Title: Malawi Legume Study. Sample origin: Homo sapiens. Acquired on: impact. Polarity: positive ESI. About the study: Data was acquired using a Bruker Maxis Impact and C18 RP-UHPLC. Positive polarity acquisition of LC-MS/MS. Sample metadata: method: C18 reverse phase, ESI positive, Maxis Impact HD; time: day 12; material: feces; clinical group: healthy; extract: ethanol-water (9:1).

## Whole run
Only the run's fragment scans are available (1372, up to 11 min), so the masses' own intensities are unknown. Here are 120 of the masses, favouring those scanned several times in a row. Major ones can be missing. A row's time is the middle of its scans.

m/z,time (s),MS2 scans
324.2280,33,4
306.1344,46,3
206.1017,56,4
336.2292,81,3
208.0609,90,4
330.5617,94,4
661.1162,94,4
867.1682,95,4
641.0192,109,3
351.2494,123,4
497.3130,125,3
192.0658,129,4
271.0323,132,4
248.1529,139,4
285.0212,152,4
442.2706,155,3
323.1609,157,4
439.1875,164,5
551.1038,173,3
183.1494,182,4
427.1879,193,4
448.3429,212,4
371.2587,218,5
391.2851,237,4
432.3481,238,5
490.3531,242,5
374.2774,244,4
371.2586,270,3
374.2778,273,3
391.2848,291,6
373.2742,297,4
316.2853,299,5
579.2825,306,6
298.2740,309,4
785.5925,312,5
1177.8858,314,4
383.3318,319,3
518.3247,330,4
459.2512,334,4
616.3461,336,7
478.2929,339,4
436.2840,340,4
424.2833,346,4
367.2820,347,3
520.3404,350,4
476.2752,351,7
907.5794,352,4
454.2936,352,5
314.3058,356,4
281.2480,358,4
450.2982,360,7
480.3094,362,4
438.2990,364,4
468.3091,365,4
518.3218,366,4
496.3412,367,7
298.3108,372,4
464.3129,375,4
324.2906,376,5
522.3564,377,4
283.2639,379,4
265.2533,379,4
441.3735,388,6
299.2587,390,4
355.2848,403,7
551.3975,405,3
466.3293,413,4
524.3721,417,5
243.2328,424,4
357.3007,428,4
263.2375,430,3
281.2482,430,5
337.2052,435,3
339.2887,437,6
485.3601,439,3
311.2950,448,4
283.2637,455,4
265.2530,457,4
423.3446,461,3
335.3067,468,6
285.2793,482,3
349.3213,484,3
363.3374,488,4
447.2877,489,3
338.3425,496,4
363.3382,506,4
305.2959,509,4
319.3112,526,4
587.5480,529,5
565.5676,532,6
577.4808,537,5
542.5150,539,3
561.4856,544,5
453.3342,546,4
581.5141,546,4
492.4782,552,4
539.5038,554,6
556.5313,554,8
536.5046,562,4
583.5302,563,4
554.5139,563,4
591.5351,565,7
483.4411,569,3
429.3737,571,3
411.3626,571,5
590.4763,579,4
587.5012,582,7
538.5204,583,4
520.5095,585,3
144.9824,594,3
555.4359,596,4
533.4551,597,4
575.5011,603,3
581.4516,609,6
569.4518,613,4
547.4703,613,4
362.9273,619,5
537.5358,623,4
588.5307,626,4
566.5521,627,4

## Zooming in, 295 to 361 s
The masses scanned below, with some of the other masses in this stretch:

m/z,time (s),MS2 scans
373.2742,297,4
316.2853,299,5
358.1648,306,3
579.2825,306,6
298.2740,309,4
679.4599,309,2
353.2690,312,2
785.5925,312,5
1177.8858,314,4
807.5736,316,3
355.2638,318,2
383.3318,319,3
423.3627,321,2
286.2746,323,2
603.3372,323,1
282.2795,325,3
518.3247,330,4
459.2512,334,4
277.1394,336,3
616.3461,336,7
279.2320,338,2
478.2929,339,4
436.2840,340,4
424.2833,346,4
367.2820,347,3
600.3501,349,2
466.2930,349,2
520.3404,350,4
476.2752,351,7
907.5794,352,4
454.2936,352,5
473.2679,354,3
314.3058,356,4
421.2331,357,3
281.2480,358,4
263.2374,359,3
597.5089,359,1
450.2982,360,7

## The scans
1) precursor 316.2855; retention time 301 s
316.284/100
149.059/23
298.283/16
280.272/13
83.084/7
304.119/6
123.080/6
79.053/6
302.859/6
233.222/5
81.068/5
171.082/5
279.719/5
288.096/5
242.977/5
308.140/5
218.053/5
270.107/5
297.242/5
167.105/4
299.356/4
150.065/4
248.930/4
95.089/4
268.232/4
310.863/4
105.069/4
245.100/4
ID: Assigned ions: 167.105 C10H15O2+, 123.080 C8H11O+, 105.069 C8H9+. Tentative composition C18H38NO3+.

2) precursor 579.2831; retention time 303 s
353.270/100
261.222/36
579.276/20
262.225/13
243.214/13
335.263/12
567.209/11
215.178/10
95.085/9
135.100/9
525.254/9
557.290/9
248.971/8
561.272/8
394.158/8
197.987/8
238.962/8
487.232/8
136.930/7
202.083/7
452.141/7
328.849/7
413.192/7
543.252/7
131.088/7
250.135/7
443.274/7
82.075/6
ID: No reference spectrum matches. Formula: undetermined. Fragments with one fitting formula: 95.085 C7H11+.

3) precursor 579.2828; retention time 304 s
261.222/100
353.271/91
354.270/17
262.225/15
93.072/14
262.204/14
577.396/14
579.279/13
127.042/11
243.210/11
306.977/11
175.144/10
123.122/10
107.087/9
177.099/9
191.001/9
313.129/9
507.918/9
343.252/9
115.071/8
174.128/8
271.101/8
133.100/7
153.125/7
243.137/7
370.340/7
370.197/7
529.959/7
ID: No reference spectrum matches. Formula: undetermined. Fragments with one fitting formula: 174.128 C12H16N+.

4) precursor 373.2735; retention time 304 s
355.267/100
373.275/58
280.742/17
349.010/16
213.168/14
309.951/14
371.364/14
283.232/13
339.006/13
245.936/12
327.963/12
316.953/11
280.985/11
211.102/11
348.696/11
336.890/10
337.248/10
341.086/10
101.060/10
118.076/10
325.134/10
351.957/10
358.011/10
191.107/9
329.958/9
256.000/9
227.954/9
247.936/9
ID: Tentative composition C24H37O3+.

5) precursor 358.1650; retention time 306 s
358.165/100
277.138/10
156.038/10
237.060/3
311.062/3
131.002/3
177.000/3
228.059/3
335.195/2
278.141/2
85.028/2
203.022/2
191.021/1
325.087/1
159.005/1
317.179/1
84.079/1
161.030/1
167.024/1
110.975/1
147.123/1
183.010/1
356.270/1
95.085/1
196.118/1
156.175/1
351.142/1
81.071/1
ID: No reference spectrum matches. Formula: undetermined. Fragments with one fitting formula: 156.175 C10H22N+, 147.123 C5H15N4O+, 95.085 C7H11+, 85.028 C4H5O2+.

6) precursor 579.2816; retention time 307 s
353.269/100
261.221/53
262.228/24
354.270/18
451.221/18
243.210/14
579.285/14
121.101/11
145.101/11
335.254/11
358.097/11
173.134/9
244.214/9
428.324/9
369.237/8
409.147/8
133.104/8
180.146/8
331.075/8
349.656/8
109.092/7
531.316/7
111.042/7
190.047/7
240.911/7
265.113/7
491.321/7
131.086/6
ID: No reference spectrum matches. Formula: undetermined. Fragments with one fitting formula: 145.101 C11H13+, 121.101 C9H13+.

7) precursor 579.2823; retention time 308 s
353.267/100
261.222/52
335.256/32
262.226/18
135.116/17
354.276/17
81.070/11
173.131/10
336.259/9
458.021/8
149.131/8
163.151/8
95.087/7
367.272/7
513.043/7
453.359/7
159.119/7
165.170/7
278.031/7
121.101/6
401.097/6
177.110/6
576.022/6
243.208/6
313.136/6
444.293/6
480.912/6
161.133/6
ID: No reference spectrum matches. Formula: undetermined. Fragments with one fitting formula: 161.133 C12H17+, 121.101 C9H13+, 81.070 C6H9+.

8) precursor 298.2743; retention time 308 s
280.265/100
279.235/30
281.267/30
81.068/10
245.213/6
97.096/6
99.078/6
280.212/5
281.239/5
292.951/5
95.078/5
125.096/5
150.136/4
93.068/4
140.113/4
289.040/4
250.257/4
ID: Tentative composition C18H36NO2+.

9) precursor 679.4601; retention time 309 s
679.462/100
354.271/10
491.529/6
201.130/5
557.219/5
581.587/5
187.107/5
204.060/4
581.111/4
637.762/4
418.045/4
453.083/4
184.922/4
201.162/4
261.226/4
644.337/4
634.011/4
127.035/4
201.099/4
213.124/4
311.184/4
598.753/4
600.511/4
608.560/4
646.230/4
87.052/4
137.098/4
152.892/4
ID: Tentative composition C33H68NaO12+. This ion alone may not settle the call.

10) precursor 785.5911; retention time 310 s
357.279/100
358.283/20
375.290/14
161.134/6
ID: Composition C48H81O8+; not identified further. Likely class: Steroids and steroid derivatives.

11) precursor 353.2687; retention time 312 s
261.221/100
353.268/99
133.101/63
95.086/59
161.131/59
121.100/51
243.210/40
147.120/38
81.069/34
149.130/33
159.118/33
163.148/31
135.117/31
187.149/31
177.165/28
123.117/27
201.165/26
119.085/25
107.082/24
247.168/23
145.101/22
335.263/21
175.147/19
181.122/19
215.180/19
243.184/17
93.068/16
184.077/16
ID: Composition C21H37O4+; not identified further.

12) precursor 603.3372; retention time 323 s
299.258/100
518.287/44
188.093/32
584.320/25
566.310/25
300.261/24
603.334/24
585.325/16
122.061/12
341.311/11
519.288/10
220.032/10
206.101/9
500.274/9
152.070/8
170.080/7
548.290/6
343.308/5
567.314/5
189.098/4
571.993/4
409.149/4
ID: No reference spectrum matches. Formula: undetermined. Neutral losses: H2O to 585.325. Fragments with one fitting formula: 152.070 C8H10NO2+.

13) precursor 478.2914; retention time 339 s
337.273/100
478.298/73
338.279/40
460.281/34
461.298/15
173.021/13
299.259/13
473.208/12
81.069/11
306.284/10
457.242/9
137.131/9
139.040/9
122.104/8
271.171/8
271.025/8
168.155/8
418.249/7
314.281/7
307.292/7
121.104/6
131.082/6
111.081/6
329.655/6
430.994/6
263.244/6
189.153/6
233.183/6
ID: Fragments are those of a lysophosphatidylethanolamine. Mass fits LPE 18:2, C23H44NO7P, as [M+H]+. The chain is known only by its carbons and double bonds.

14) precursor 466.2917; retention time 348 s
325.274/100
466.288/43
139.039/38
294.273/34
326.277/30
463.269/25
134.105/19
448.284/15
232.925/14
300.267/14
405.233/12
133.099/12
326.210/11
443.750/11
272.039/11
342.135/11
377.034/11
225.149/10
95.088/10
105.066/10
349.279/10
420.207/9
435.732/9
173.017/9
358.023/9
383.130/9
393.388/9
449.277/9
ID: Fragments are those of a lysophosphatidylethanolamine. Mass fits LPE 17:1, C22H44NO7P, as [M+H]+. Double-bond position and branching are not determined.

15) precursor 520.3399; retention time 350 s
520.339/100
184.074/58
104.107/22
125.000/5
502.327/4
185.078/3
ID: Fragments are those of a lysophosphatidylcholine. Mass fits LPC 18:2, C26H50NO7P, as [M+H]+.

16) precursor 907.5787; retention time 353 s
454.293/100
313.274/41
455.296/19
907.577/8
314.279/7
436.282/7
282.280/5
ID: Composition C42H89N2O14P2+; not identified further. Likely class: Glycerophospholipids.

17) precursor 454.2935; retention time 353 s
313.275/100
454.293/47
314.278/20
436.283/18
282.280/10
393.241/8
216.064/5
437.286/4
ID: Fragments are those of a lysophosphatidylethanolamine. Mass fits LPE 16:0, C21H44NO7P, as [M+H]+.

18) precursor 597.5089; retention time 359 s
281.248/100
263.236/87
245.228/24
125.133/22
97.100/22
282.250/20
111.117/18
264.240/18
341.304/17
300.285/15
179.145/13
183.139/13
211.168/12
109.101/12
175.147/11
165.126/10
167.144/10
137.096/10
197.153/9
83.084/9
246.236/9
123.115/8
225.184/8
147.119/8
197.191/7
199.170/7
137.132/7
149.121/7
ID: Fragment formulas: 341.304 C21H41O3+, 281.248 C18H33O2+, 263.236 C18H31O+, 111.117 C8H15+. Composition C36H69O6+; not identified further. Likely class: Fatty Acyls.

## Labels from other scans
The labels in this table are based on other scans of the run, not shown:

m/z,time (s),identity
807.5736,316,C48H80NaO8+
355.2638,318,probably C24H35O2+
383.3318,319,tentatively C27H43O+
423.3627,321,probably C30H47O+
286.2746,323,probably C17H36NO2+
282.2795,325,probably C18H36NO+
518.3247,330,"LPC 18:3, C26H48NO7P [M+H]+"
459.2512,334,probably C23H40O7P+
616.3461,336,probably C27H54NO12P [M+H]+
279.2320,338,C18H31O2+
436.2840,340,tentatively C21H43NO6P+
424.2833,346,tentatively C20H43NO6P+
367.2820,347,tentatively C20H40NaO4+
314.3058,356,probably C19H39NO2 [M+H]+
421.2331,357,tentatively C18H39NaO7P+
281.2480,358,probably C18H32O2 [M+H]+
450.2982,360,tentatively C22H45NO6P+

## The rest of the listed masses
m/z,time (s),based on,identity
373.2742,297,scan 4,tentatively C24H37O3+
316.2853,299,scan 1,tentatively C18H38NO3+
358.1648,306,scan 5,unknown
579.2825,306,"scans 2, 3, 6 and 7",unknown
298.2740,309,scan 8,tentatively C18H36NO2+
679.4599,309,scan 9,tentatively C33H68NaO12+
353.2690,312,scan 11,C21H37O4+
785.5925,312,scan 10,C48H81O8+
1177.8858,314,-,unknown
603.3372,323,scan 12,unknown
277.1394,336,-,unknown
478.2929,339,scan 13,"LPE 18:2, C23H44NO7P [M+H]+"
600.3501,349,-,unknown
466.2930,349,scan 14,"LPE 17:1, C22H44NO7P [M+H]+"
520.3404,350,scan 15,"LPC 18:2, C26H50NO7P [M+H]+"
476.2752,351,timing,probably [M+Na]+ of the molecule that gives 454.2936 (LPE 16:0)
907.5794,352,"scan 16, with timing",probably [2M+H]+ of the molecule that gives 454.2936 (LPE 16:0)
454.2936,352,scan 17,"LPE 16:0, C21H44NO7P [M+H]+"
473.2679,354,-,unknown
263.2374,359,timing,probably [M+H-H2O]+ of the molecule that gives 281.2480 (C18H32O2)
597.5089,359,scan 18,C36H69O6+

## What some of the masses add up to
- At 352 s, 3 masses probably come from one molecule, LPE 16:0 (C21H44NO7P): 454.2936 [M+H]+, 476.2752 [M+Na]+ and 907.5794 [2M+H]+.
- At 358 s, 2 masses probably come from one molecule, C18H32O2: 281.2480 [M+H]+ and 263.2374 [M+H-H2O]+.